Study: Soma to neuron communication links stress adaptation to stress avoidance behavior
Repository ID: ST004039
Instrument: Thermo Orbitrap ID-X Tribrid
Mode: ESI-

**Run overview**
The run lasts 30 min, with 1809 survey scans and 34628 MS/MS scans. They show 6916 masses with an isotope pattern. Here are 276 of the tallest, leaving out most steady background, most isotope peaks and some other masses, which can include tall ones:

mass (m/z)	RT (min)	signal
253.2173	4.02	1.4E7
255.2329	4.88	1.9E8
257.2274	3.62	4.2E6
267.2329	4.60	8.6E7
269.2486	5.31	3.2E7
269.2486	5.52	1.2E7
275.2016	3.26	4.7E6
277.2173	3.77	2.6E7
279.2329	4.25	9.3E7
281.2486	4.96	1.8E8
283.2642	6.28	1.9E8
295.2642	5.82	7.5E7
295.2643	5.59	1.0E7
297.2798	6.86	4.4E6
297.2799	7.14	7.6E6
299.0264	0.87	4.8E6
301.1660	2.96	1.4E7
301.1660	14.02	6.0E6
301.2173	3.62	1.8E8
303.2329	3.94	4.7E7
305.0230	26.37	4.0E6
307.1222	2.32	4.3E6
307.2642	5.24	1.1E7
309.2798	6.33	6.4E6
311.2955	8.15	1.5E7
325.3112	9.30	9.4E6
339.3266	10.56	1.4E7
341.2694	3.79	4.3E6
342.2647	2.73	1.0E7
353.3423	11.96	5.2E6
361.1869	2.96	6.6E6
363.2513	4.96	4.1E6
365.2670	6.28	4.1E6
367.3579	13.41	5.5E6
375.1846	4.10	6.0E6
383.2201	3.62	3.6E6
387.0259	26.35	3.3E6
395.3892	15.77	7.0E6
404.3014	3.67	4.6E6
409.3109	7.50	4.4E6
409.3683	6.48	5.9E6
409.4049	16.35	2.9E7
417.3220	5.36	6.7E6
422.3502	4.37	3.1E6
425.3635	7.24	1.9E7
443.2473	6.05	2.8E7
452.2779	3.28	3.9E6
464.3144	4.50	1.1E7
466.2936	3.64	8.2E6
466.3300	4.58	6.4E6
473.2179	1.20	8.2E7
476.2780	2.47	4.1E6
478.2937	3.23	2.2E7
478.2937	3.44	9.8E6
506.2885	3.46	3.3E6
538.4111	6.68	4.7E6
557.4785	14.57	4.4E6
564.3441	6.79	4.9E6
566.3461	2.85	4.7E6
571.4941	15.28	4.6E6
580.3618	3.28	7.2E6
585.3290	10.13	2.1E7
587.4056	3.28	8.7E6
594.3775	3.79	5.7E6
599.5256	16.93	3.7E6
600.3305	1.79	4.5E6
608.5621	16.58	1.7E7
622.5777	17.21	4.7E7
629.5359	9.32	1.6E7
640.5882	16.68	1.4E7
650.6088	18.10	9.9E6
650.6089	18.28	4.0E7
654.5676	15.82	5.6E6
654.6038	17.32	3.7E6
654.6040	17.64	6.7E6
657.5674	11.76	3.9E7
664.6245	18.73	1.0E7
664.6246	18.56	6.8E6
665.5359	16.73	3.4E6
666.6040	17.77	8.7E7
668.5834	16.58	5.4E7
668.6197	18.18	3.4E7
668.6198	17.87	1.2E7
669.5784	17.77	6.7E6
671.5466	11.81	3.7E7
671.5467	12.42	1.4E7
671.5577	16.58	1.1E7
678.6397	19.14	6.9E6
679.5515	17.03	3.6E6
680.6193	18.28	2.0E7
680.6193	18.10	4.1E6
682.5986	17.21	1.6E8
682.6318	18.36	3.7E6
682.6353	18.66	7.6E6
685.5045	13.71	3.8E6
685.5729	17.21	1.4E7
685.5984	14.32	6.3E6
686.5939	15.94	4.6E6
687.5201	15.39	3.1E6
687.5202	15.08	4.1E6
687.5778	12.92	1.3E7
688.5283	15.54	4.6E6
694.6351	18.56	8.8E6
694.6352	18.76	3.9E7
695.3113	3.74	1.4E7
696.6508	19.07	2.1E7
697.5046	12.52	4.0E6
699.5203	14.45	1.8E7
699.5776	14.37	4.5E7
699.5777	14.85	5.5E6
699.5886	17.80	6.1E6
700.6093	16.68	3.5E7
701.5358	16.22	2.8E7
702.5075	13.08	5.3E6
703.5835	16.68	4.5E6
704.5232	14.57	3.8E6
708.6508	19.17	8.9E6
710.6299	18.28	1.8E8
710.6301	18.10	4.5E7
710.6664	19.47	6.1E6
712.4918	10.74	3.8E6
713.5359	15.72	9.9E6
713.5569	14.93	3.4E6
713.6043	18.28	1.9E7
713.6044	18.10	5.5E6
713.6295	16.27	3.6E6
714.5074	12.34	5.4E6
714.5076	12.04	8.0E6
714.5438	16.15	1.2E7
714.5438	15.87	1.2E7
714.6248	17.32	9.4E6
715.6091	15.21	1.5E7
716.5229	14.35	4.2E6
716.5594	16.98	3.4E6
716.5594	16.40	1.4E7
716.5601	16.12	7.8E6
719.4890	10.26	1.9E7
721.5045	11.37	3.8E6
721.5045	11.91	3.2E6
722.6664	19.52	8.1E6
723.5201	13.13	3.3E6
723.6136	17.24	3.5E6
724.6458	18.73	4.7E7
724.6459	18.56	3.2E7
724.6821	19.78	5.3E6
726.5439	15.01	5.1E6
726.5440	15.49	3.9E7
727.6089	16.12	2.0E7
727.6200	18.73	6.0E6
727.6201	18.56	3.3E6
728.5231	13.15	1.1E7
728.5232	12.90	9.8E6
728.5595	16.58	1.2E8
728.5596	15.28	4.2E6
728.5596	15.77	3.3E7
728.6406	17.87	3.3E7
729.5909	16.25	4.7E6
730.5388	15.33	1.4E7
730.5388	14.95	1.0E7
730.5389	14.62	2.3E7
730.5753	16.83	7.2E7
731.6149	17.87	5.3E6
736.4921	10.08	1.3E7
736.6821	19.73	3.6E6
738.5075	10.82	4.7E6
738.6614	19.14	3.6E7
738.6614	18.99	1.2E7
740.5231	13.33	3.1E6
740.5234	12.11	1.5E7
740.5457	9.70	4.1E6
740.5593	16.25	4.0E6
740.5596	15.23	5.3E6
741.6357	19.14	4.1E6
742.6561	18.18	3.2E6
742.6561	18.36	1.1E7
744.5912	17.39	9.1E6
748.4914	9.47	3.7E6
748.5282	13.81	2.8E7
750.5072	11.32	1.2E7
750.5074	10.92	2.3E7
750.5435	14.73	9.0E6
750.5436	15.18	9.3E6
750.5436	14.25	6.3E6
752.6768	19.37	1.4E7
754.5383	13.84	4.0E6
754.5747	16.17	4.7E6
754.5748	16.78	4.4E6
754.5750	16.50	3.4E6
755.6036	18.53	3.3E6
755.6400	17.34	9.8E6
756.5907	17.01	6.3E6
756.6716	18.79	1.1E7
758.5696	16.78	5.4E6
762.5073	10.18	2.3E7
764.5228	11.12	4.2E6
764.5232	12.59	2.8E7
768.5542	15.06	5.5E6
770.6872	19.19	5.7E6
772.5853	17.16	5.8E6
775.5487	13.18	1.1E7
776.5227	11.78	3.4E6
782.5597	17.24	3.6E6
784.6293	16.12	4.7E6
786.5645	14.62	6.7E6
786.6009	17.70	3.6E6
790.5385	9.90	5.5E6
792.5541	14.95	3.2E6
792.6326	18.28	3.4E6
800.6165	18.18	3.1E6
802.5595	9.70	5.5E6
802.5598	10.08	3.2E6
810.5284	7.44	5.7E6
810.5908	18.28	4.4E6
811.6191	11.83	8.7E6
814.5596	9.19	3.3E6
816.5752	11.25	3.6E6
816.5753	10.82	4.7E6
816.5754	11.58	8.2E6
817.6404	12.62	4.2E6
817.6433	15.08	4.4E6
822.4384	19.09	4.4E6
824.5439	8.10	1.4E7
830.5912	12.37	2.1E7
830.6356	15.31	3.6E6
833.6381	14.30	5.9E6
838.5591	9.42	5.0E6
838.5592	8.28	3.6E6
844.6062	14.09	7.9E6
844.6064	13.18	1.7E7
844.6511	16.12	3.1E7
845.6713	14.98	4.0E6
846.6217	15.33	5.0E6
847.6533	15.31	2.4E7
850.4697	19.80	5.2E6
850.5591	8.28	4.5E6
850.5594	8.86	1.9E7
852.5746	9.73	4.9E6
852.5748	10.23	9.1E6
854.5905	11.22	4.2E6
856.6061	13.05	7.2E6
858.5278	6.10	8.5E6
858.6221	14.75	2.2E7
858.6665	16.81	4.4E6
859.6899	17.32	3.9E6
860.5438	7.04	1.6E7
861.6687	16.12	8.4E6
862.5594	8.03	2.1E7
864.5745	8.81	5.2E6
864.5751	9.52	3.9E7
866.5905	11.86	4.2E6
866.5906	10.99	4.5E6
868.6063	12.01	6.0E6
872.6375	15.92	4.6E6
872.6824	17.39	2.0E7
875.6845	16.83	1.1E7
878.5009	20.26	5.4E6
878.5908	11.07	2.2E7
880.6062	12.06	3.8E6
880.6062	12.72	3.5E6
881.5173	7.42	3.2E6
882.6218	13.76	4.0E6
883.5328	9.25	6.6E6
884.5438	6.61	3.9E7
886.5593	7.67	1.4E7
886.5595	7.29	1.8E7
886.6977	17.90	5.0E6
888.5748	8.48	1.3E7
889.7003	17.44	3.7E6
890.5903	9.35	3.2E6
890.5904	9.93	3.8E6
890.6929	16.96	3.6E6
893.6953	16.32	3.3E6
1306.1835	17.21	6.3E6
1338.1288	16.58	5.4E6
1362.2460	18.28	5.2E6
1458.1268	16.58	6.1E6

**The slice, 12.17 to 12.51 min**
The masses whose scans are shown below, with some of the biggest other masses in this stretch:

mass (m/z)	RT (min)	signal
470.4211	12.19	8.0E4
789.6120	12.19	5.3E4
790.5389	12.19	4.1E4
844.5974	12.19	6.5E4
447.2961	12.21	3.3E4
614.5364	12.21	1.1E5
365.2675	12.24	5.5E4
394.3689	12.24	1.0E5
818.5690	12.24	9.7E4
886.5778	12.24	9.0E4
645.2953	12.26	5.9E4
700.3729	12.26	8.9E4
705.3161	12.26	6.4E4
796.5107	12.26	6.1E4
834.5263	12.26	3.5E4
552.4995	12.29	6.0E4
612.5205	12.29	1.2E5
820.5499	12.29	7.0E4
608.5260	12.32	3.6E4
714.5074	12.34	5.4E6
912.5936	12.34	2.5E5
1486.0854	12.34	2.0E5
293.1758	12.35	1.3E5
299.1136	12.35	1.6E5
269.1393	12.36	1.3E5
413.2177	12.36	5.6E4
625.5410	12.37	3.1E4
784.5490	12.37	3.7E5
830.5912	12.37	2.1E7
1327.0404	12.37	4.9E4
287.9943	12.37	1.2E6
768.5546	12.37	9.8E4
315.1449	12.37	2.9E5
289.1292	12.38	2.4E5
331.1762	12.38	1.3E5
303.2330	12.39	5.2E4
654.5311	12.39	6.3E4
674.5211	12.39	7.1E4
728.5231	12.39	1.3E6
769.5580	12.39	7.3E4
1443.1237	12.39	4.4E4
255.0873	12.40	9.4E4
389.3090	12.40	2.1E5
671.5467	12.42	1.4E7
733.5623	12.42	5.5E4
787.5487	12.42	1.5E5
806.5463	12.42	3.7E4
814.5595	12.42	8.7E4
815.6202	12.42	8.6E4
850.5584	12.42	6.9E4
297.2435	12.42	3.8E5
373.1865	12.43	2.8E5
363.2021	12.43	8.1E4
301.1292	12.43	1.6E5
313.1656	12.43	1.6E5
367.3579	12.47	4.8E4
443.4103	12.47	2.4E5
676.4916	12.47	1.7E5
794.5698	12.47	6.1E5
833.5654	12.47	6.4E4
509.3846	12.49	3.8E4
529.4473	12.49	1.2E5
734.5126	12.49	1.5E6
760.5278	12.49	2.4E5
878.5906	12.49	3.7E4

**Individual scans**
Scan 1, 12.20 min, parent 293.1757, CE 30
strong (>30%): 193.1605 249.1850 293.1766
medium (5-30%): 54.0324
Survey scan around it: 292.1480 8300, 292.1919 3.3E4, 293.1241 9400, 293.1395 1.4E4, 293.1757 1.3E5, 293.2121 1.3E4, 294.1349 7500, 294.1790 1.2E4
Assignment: C17H25O4-; most likely C17H26O4 as [M-H]-. No structure assigned.
Chance of each structure for C17H26O4 [M-H]-:
- 0.09 CC(C(=O)O)C(=O)OC1(C(C)C)C2CC3CC(C2)CC1C3
- 0.05 CC(C(=O)O)C(=O)OC1(C(C)C)CC2CC1C1CCCC21
- 0.86 none of these

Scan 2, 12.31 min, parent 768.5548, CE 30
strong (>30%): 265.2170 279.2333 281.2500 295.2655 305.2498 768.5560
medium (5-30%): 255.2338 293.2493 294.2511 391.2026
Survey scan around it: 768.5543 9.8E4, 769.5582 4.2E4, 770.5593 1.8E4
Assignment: C43H79NO8P-; most likely C43H80NO8P as [M-H]-. No structure assigned. A better scan would help confirm this.
Chance of each structure for C43H80NO8P [M-H]-:
- 0.13 PE-NMe2(18:2(9Z,12Z)/18:1(9Z)), CCCCCC=CCC=CCCCCCCCC(=O)OCC(COP(=O)(O)OCCN(C)C)OC(=O)CCCCCCCC=CCCCCCCCC
- 0.03 PE-NMe2(18:1(9Z)/18:2(9Z,12Z)), CCCCCC=CCC=CCCCCCCCC(=O)OC(COC(=O)CCCCCCCC=CCCCCCCCC)COP(=O)(O)OCCN(C)C
- 0.84 none of these

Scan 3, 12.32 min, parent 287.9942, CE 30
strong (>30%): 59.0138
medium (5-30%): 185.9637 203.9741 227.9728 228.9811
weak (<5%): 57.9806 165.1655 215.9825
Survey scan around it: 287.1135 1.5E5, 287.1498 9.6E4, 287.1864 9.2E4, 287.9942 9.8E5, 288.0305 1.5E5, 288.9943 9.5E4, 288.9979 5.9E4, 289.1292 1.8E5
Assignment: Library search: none. Ranked ion formulas (unconfirmed): C8H8N3O5P2- 0.53; C6H11NO8PS- 0.18. If right, neutral C8H9N3O5P2, [M-H]-. Neutral losses: C2H4O2 to 227.9728.

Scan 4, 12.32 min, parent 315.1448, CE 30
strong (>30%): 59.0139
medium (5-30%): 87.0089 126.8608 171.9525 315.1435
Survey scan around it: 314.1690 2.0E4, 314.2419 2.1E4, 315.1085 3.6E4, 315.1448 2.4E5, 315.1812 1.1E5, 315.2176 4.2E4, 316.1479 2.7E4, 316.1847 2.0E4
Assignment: Ion formula C15H23O7-; adduct and structure open. A better scan would help confirm this.

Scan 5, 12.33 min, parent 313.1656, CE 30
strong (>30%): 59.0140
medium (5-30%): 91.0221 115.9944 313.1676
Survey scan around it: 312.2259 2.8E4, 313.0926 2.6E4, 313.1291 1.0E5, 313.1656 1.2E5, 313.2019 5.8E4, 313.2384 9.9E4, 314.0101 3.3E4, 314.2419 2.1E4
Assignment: Tentative composition C16H25O6-. The spectrum may be mixed.

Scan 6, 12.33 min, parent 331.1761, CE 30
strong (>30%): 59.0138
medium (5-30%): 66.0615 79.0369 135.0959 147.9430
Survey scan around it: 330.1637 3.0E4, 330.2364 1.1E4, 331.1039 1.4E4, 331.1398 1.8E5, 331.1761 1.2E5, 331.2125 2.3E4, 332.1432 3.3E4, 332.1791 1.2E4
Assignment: Ion formula C16H27O7-; adduct and structure open. A better scan would help confirm this. The spectrum may be mixed.

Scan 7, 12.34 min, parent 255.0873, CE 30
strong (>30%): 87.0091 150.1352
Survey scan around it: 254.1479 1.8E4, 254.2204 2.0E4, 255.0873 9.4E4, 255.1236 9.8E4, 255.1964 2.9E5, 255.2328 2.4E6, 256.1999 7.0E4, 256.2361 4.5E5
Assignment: Ion formula C12H15O6-; adduct and structure open. A better scan would help confirm this. The spectrum may be mixed.

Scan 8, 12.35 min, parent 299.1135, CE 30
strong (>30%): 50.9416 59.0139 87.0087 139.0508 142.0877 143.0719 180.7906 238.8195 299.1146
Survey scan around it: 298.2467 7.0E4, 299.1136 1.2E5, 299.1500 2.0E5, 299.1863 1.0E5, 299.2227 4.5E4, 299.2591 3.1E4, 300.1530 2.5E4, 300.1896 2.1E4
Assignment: Tentative composition C14H19O7-. A better scan would help confirm this. The spectrum may be mixed.

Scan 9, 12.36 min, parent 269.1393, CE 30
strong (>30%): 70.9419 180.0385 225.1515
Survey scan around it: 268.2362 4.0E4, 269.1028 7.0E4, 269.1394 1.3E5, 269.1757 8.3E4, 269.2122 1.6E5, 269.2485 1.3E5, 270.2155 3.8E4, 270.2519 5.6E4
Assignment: Tentative composition C14H21O5-. The spectrum may be mixed.

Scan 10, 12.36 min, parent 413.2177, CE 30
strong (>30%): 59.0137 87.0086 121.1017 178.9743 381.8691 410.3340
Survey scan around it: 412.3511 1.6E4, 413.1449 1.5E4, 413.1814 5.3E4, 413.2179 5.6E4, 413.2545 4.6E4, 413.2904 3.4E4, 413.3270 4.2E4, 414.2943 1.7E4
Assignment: Tentative composition C21H33O8-. The spectrum may be mixed.

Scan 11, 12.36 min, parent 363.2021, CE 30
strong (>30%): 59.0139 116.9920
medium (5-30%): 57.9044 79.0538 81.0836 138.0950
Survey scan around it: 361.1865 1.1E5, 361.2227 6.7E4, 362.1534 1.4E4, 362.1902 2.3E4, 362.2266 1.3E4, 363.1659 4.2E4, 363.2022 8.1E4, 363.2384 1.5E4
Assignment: Ion formula C17H31O8-; adduct and structure open. A better scan would help confirm this. Much of the strong signal is not assigned to this ion.

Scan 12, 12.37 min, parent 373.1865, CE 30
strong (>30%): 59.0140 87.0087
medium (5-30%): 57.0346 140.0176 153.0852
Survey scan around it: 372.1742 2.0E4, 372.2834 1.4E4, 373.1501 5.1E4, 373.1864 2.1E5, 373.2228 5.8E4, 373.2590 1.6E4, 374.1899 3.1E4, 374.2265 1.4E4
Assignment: Tentative composition C18H29O8-.

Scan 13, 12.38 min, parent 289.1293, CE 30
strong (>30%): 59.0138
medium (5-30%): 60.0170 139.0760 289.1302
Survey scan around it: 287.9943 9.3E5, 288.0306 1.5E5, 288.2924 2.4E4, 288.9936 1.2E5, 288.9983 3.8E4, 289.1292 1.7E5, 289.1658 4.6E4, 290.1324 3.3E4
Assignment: Tentative composition C13H21O7-. The spectrum may be mixed.

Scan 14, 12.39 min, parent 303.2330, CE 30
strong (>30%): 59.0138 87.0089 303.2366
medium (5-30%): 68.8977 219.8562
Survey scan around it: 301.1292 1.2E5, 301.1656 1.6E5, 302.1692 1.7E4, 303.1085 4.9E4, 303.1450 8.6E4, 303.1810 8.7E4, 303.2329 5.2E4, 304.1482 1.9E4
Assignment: Ion formula C20H31O2-; adduct and structure open. May be an in-source fragment.

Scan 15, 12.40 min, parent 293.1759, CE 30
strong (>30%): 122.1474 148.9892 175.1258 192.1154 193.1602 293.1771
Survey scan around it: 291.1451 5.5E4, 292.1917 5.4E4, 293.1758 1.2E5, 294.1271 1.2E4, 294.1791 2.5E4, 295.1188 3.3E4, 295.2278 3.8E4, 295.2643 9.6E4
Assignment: Ion formula C17H25O4-; adduct and structure open.

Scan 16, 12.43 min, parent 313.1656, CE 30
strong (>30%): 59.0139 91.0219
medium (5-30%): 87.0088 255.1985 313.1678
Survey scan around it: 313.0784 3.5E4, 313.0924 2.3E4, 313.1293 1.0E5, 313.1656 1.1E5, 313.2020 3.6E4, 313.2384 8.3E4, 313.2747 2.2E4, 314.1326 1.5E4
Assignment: Tentative composition C16H25O6-. A better scan would help confirm this. The spectrum may be mixed.

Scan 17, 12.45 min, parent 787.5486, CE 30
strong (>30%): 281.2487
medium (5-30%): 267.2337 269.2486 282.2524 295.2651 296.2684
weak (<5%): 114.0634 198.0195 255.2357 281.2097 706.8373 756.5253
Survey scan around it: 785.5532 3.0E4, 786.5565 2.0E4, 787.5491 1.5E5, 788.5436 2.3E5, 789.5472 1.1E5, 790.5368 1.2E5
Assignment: C43H80O10P-; most likely C43H81O10P as [M-H]-. No structure assigned. Class: Glycerophospholipids.

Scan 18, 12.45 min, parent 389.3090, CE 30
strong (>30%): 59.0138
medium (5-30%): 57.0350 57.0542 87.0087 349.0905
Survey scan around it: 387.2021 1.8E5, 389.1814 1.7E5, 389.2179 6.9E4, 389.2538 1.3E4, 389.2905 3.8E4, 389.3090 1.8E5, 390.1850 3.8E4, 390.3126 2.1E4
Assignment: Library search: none. Ranked ion formulas (unconfirmed): C22H45O3S- 0.34. The spectrum may be mixed.

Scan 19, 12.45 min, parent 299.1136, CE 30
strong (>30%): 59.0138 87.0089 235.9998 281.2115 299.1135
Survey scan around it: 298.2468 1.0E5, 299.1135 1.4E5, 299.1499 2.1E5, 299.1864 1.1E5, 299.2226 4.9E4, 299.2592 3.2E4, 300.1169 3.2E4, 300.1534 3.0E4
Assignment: Tentative composition C14H19O7-. The spectrum may be mixed.

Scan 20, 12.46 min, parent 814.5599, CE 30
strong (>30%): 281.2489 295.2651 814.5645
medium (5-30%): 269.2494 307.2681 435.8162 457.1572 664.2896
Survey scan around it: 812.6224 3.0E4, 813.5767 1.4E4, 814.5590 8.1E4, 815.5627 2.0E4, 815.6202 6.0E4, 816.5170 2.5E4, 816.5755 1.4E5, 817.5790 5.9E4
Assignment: Tentative composition C44H81NO10P-. This ion alone may not settle the call.

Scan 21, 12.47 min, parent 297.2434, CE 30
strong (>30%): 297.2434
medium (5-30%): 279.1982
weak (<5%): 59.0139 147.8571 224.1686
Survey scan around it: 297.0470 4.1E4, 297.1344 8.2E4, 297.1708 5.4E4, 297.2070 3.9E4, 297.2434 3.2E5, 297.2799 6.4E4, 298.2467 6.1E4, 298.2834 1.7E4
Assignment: Tentative composition C18H33O3-.

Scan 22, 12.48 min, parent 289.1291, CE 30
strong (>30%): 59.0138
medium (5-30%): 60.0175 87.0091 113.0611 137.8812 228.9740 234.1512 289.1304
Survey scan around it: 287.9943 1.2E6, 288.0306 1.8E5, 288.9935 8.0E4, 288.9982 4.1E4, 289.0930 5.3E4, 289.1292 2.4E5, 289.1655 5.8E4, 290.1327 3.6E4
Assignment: Tentative composition C13H21O7-. The spectrum may be mixed.

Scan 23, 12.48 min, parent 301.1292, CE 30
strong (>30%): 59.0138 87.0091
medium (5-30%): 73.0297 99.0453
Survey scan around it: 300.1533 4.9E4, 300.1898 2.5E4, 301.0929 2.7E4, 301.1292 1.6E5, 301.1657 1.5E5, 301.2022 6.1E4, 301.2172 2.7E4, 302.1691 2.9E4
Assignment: Tentative composition C14H21O7-. The spectrum may be mixed.

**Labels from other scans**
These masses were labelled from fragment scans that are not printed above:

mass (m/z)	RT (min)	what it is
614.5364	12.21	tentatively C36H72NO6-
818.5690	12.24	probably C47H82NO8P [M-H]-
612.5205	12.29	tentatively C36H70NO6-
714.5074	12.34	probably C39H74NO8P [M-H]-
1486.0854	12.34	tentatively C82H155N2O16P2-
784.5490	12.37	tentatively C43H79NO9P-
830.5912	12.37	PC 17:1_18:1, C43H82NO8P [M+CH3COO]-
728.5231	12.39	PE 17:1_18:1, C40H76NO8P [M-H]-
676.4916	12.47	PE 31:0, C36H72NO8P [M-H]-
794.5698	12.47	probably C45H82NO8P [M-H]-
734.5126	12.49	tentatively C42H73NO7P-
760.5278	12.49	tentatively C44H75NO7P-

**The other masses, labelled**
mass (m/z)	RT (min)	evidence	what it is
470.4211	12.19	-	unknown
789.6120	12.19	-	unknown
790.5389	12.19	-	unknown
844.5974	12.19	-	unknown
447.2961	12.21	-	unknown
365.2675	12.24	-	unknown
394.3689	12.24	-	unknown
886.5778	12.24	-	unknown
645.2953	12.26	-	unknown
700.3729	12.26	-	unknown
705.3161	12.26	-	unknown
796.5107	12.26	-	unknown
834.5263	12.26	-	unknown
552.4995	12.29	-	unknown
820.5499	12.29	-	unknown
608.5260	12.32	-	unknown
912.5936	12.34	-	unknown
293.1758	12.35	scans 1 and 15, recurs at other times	probably C17H26O4 [M-H]- (perhaps background, or a peak's tail)
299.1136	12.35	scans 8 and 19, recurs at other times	tentatively C14H19O7- (the spectrum may be mixed) (perhaps background, or a peak's tail)
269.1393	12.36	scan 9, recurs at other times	tentatively C14H21O5- (the spectrum may be mixed) (perhaps background, or a peak's tail)
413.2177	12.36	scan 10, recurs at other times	tentatively C21H33O8- (the spectrum may be mixed) (perhaps background, or a peak's tail)
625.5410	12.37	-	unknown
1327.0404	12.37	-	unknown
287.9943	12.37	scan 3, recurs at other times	unknown (perhaps background, or a peak's tail)
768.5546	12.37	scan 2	probably C43H80NO8P [M-H]-
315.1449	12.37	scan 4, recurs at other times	probably C15H23O7- (perhaps background, or a peak's tail)
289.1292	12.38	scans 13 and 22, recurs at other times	tentatively C13H21O7- (the spectrum may be mixed) (perhaps background, or a peak's tail)
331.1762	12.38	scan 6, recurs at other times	probably C16H27O7- (the spectrum may be mixed) (perhaps background, or a peak's tail)
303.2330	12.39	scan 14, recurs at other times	probably C20H31O2- (perhaps background, or a peak's tail)
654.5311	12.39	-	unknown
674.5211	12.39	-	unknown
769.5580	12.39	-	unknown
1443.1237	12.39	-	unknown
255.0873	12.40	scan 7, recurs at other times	probably C12H15O6- (the spectrum may be mixed) (perhaps background, or a peak's tail)
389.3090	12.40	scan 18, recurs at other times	unknown (perhaps background, or a peak's tail)
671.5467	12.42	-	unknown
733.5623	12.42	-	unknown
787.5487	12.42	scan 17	probably C43H81O10P [M-H]-
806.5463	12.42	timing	probably [M+Cl]- of the molecule that gives 830.5912 (PC 17:1_18:1)
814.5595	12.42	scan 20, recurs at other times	tentatively C44H81NO10P- (perhaps background, or a peak's tail)
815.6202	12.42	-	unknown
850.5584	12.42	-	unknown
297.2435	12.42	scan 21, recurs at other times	tentatively C18H33O3- (perhaps background, or a peak's tail)
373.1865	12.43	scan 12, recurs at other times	tentatively C18H29O8- (perhaps background, or a peak's tail)
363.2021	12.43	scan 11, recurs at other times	probably C17H31O8- (the spectrum may be mixed) (perhaps background, or a peak's tail)
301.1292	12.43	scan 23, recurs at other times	tentatively C14H21O7- (the spectrum may be mixed) (perhaps background, or a peak's tail)
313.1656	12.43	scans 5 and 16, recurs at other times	tentatively C16H25O6- (the spectrum may be mixed) (perhaps background, or a peak's tail)
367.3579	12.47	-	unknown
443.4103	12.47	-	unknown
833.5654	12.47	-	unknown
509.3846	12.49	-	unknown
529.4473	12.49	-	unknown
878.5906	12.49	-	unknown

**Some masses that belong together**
- At 12.37 min, 2 masses probably come from one molecule, PC 17:1_18:1 (C43H82NO8P): 830.5912 [M+CH3COO]- and 806.5463 [M+Cl]-.